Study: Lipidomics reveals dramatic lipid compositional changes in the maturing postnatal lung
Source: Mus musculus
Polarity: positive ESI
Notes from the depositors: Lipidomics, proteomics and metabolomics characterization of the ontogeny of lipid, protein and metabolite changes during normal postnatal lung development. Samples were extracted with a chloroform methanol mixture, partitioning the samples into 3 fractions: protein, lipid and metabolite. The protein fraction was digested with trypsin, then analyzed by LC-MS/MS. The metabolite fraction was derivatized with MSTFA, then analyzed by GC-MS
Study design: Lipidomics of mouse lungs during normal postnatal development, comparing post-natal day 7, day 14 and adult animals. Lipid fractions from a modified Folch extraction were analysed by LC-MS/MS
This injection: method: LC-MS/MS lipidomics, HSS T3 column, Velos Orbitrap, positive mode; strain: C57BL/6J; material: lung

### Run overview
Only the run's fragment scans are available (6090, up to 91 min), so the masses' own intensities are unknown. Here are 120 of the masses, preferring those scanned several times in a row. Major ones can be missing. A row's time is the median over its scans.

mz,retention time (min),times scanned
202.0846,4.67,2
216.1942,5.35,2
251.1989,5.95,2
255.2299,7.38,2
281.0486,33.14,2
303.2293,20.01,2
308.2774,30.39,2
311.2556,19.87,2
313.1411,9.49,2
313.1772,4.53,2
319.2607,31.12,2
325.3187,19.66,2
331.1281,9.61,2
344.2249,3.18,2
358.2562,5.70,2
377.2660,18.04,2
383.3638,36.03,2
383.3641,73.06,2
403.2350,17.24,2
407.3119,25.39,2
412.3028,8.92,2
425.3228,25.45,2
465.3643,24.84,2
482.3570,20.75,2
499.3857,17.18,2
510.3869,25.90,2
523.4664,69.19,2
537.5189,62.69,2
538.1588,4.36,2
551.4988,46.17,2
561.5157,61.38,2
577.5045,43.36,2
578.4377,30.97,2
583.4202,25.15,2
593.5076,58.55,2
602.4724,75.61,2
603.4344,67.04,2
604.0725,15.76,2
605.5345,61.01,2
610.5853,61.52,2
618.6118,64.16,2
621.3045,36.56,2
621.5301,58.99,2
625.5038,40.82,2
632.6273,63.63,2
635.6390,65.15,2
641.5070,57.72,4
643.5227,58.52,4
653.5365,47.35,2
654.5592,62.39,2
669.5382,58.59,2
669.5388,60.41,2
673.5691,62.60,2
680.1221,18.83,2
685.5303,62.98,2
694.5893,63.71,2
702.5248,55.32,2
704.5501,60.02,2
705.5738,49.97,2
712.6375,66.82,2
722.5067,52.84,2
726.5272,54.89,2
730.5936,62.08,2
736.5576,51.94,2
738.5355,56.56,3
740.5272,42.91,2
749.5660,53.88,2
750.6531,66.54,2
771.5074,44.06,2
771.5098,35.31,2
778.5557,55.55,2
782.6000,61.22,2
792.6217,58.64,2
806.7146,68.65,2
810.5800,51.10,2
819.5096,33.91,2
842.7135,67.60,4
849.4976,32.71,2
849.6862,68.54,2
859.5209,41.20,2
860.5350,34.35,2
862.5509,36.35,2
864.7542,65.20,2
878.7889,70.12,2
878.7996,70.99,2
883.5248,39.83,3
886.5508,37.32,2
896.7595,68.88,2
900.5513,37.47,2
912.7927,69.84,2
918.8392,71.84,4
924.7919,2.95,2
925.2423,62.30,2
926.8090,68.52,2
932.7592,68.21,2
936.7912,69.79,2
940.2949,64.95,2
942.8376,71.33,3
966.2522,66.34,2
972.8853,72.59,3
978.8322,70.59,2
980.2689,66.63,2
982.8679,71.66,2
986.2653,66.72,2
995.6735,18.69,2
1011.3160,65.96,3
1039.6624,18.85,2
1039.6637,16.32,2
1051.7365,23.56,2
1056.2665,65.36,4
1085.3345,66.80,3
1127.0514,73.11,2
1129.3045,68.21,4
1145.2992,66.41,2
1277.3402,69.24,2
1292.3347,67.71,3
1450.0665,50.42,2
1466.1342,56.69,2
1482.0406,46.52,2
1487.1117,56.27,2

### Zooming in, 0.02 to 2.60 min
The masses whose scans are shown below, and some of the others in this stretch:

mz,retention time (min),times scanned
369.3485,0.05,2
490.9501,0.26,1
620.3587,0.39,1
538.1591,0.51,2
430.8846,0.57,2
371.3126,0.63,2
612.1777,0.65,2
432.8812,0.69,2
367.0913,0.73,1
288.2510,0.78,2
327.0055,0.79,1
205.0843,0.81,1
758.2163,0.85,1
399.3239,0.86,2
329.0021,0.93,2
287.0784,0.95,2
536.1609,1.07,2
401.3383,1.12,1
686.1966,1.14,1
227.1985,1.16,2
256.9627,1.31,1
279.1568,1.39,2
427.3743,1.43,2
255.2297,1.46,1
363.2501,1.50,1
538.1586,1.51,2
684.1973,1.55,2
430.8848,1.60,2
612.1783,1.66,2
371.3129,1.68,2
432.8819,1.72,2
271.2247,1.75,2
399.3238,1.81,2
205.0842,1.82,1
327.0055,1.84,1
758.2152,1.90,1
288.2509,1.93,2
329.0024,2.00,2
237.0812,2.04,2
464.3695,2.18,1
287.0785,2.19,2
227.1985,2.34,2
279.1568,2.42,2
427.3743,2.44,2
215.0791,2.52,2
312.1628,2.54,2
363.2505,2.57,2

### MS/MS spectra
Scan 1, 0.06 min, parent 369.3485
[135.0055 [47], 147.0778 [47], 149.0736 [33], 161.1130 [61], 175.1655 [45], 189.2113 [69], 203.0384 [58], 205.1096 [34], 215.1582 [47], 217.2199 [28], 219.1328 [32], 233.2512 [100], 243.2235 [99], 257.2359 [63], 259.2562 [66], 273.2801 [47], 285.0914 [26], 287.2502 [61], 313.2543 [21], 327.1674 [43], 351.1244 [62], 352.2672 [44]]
The ion is C27H45+. A better scan would help confirm this. Some main peaks are unassigned, so the spectrum may be mixed.

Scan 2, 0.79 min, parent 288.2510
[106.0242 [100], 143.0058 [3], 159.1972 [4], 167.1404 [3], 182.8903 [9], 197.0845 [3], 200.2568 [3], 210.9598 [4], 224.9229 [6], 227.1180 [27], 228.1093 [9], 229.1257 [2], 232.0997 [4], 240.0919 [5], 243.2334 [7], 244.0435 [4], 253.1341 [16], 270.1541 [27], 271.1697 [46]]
Tentative composition C16H34NO3+. Some main peaks are unassigned, so the spectrum may be mixed.

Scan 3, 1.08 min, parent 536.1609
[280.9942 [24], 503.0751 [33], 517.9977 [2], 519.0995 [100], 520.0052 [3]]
Likely siloxane background ion. A better scan would help confirm this.

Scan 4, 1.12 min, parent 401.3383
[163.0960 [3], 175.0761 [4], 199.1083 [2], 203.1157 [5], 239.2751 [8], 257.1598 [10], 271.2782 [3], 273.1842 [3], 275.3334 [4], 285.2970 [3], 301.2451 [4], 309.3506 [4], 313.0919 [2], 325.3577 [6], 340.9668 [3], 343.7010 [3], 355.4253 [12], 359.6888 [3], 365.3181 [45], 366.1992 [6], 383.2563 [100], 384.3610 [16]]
Tentative composition C27H45O2+. A better scan would help confirm this. Some main peaks are unassigned, so the spectrum may be mixed.

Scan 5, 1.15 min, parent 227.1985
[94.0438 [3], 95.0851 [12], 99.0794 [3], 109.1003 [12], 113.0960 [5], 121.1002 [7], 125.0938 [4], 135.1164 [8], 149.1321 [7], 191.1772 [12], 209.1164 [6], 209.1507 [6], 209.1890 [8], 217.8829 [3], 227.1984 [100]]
C14H27O2+; most likely C14H26O2 as [M+H]+. No structure assigned.
Assigned peaks: 95.0851 C7H11+ | 99.0794 C6H11O+ | 109.1003 C8H13+ | 113.0960 C7H13O+ | 121.1002 C9H13+ | 149.1321 C11H17+ | 191.1772 C14H23+ loss of 2 H2O | 209.1890 C14H25O+ loss of H2O | 227.1984 C14H27O2+ (precursor)

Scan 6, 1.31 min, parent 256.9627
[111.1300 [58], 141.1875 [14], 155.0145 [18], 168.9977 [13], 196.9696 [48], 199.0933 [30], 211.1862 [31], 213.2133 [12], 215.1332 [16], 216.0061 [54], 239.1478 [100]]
Likely inorganic or metal-containing ion. A better scan would help confirm this.

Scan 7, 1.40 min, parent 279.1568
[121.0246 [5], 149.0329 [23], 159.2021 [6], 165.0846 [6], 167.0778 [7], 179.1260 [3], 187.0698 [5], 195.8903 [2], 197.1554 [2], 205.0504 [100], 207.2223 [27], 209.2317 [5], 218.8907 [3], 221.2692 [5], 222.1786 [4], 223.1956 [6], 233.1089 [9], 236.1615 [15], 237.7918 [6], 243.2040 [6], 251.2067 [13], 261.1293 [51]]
Tentative composition C16H23O4+. A better scan would help confirm this. Some main peaks are unassigned, so the spectrum may be mixed.

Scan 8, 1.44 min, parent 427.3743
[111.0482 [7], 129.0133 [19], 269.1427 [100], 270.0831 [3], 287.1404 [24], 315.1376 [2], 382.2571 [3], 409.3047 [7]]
The ion is C26H51O4+. A better scan would help confirm this. Some main peaks are unassigned, so the spectrum may be mixed.

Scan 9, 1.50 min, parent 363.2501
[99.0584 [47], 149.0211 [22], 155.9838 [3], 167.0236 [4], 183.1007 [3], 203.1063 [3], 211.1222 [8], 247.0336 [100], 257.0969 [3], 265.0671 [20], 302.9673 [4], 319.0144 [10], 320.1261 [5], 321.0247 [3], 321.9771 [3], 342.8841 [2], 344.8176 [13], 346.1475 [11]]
Tentative composition C22H35O4+. A better scan would help confirm this. Some main peaks are unassigned, so the spectrum may be mixed.

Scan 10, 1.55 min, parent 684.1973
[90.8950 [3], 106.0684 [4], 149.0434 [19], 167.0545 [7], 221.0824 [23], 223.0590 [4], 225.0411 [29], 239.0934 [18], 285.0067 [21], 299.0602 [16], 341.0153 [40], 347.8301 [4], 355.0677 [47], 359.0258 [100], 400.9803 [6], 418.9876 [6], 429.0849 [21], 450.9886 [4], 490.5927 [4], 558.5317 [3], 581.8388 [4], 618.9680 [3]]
Likely siloxane background ion.

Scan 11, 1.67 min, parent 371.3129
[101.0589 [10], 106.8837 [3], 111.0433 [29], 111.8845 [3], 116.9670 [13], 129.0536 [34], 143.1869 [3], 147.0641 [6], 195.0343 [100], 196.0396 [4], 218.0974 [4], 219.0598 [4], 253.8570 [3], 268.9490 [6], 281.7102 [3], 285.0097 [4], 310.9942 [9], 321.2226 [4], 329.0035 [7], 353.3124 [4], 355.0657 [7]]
The ion is C22H43O4+. Some main peaks are unassigned, so the spectrum may be mixed.

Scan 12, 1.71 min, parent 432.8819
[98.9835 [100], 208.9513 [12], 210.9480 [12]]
Likely inorganic or metal-containing ion.

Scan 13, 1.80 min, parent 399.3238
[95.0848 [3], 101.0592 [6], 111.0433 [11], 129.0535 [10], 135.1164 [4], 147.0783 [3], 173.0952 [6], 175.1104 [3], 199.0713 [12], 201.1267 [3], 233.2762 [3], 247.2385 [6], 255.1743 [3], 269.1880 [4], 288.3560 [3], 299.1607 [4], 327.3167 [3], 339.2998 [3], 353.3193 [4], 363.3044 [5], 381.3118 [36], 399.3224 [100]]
Tentative composition C27H43O2+.
Assigned peaks: 95.0848 C7H11+ | 101.0592 C5H9O2+ | 111.0433 C6H7O2+ | 135.1164 C10H15+ | 173.0952 C12H13O+ | 175.1104 C12H15O+ | 201.1267 C14H17O+ | 269.1880 C19H25O+ | 381.3118 C27H41O+ loss of H2O | 399.3224 C27H43O2+ (precursor)
Candidates, with the chance of each: DHCEO, CC(C)CCCC(C)C1CCC2C3=CC(=O)C4(O)CC(O)CCC4(C)C3CCC21C as [M+H-H2O]+: 5% | CC(C)CCCC(C)C1CCC2C3C=CC4=CC(=O)CC(O)C4(C)C3CCC12C as [M+H]+: 3% | CC(C)CCCC(C)C1CCC2C3=CC=C4CC(O)C5OC5C4(C)C3CCC21C as [M+H]+: 3% | none of these: 89%

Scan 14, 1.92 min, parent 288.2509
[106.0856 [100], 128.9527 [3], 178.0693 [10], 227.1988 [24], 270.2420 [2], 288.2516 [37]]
[M+H]+ of C16H33NO3; probably Lauryl diethanolamide, CCCCCCCCCCCC(=O)N(CCO)CCO or a near isomer. Class: Fatty Acyls.
Assigned peaks: 106.0856 C4H12NO2+ | 227.1988 C14H27O2+ loss of C2H7NO | 288.2516 C16H34NO3+ (precursor)
Candidates for C16H33NO3 [M+H]+, with the chance of each: Lauryl diethanolamide, CCCCCCCCCCCC(=O)N(CCO)CCO: 43% | none of these: 57%

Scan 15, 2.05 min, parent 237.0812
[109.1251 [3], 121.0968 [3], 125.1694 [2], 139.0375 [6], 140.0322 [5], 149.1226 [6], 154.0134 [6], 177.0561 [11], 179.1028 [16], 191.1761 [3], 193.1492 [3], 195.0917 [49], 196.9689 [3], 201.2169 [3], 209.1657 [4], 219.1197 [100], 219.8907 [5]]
Likely inorganic or metal-containing ion. A better scan would help confirm this.

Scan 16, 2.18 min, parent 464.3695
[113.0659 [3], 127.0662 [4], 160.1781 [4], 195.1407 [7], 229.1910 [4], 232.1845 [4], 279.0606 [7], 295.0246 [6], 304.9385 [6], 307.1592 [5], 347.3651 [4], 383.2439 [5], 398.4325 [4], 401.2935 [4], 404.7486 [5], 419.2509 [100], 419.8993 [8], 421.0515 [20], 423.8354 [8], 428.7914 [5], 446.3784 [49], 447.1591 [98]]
Tentative composition C28H50NO4+. Some main peaks are unassigned, so the spectrum may be mixed.

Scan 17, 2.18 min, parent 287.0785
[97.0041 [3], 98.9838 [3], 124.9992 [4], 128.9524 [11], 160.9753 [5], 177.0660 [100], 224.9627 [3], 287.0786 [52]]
Tentative composition C9H21O6P2+.
Assigned peaks: 160.9753 CH7O5P2+ | 177.0660 C7H14O3P+ | 287.0786 C9H21O6P2+ (precursor)
Candidates for C9H20O6P2 [M+H]+, with the chance of each: CCC1(COP(C)(=O)OC)COP(C)(=O)OC1: 28% | none of these: 72%

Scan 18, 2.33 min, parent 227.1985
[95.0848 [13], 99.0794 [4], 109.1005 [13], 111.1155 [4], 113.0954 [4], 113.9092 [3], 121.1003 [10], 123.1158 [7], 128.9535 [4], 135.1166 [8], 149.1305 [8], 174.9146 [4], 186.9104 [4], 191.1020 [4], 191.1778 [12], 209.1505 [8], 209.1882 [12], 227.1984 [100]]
C14H27O2+; most likely C14H26O2 as [M+H]+. No structure assigned.
Assigned peaks: 95.0848 C7H11+ | 99.0794 C6H11O+ | 109.1005 C8H13+ | 111.1155 C8H15+ | 113.0954 C7H13O+ | 121.1003 C9H13+ | 123.1158 C9H15+ | 149.1305 C11H17+ | 191.1778 C14H23+ loss of 2 H2O | 209.1882 C14H25O+ loss of H2O | 227.1984 C14H27O2+ (precursor)

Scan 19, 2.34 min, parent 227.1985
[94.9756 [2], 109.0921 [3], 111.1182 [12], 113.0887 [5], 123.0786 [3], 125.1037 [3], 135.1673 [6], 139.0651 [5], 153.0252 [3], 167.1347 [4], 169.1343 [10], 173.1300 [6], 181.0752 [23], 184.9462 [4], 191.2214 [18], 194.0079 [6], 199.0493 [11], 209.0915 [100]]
Tentative composition C14H27O2+. Some main peaks are unassigned, so the spectrum may be mixed.

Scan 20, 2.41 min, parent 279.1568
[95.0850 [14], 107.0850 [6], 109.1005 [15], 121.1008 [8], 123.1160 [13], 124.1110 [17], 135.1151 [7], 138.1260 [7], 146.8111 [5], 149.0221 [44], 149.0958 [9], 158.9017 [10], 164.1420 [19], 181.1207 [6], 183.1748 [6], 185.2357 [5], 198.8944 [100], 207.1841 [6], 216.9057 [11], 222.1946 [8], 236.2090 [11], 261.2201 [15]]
Tentative composition C16H23O4+. This spectrum alone may not be enough to confirm it.

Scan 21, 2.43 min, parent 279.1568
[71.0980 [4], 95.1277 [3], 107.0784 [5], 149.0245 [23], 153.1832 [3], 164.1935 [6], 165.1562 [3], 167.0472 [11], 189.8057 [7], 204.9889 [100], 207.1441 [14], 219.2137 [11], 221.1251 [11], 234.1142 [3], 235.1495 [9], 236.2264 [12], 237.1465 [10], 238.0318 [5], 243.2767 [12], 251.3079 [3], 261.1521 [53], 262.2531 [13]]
Tentative composition C16H23O4+. Some main peaks are unassigned, so the spectrum may be mixed.

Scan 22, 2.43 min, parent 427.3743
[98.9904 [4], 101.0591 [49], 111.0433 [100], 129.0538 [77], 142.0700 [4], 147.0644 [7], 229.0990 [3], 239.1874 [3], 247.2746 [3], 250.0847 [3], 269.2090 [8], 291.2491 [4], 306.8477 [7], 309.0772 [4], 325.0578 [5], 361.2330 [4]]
C26H51O4+; most likely C26H50O4 as [M+H]+. No structure assigned. Class: Fatty Acyls.
Assigned peaks: 101.0591 C5H9O2+ | 111.0433 C6H7O2+ | 129.0538 C6H9O3+ | 147.0644 C6H11O4+ | 269.2090 C16H29O3+
Candidates for C26H50O4 [M+H]+, with the chance of each: bis(8-methylnonyl) hexanedioate, CC(C)CCCCCCCOC(=O)CCCCC(=O)OCCCCCCCC(C)C: 21% | didecyl hexanedioate, CCCCCCCCCCOC(=O)CCCCC(=O)OCCCCCCCCCC: 8% | bis(5-methyl-2-propan-2-ylhexyl) hexanedioate, CC(C)CCC(COC(=O)CCCCC(=O)OCC(CCC(C)C)C(C)C)C(C)C: 3% | none of these: 68%

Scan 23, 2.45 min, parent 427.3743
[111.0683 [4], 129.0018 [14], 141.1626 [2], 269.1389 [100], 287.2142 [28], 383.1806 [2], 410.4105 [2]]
The ion is C26H51O4+. A better scan would help confirm this. Some main peaks are unassigned, so the spectrum may be mixed.

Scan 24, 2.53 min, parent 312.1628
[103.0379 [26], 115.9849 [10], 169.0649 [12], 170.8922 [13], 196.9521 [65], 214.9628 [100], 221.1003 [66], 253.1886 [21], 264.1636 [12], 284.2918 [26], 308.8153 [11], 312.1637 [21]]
Mass differences fit C3H9NO2 to 221.1003. Low-mass fragments fit 103.0379 C4H7O3+.

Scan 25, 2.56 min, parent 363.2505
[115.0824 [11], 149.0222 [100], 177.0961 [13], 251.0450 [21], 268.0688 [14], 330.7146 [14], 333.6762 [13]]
[M+H]+ of C22H34O4; a weak lead is Diheptyl phthalate, CCCCCCCOC(=O)c1ccccc1C(=O)OCCCCCCC or something close to it. Class: Benzene and substituted derivatives.
Assigned peaks: 149.0222 C8H5O3+
Candidates for C22H34O4 [M+H]+, with the chance of each: Diheptyl phthalate, CCCCCCCOC(=O)c1ccccc1C(=O)OCCCCCCC: 17% | Diisoheptyl phthalate, CC(C)CCCCOC(=O)c1ccccc1C(=O)OCCCCC(C)C: 3% | none of these: 80%

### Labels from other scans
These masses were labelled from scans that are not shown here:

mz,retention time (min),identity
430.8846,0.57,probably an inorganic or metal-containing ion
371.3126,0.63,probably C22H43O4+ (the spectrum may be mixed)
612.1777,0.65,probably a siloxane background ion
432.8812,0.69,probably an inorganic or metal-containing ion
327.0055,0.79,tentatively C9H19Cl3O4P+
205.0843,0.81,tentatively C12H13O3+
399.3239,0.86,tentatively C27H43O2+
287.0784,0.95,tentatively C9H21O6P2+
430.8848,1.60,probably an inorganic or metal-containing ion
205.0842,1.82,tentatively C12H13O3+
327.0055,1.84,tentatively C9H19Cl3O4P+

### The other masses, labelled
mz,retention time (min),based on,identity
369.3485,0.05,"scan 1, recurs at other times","probably C27H45+ (the spectrum may be mixed) (perhaps background, or a peak's tail)"
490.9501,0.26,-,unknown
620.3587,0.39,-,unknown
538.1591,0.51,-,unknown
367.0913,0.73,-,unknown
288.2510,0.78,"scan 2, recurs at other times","tentatively C16H34NO3+ (the spectrum may be mixed) (perhaps background, or a peak's tail)"
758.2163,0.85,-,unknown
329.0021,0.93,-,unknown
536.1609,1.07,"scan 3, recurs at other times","probably a siloxane background ion (perhaps background, or a peak's tail)"
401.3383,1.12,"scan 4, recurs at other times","tentatively C27H45O2+ (the spectrum may be mixed) (perhaps background, or a peak's tail)"
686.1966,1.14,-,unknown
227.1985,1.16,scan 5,probably C14H26O2 [M+H]+
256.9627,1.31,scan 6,probably an inorganic or metal-containing ion
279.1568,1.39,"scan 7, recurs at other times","tentatively C16H23O4+ (the spectrum may be mixed) (perhaps background, or a peak's tail)"
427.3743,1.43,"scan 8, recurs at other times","probably C26H51O4+ (the spectrum may be mixed) (perhaps background, or a peak's tail)"
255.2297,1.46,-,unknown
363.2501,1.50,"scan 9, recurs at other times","tentatively C22H35O4+ (the spectrum may be mixed) (perhaps background, or a peak's tail)"
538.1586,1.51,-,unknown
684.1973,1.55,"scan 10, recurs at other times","probably a siloxane background ion (perhaps background, or a peak's tail)"
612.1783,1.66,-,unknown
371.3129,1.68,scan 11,probably C22H43O4+ (the spectrum may be mixed)
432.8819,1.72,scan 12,probably an inorganic or metal-containing ion
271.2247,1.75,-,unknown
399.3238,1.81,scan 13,tentatively C27H43O2+
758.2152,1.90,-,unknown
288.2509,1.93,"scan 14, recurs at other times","likely Lauryl diethanolamide or an isomer, C16H33NO3 [M+H]+, usually a lab contaminant (perhaps background, or a peak's tail)"
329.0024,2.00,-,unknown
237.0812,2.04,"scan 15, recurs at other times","probably an inorganic or metal-containing ion (perhaps background, or a peak's tail)"
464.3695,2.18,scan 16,tentatively C28H50NO4+ (the spectrum may be mixed)
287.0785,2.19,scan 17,tentatively C9H21O6P2+
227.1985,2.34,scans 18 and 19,probably C14H26O2 [M+H]+
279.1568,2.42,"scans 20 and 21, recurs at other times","tentatively C16H23O4+ (perhaps background, or a peak's tail)"
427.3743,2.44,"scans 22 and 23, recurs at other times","probably C26H50O4 [M+H]+ (perhaps background, or a peak's tail)"
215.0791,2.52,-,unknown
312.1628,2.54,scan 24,unknown
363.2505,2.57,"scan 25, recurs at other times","tentatively Diheptyl phthalate or an isomer, C22H34O4 [M+H]+, usually a lab contaminant (perhaps background, or a peak's tail)"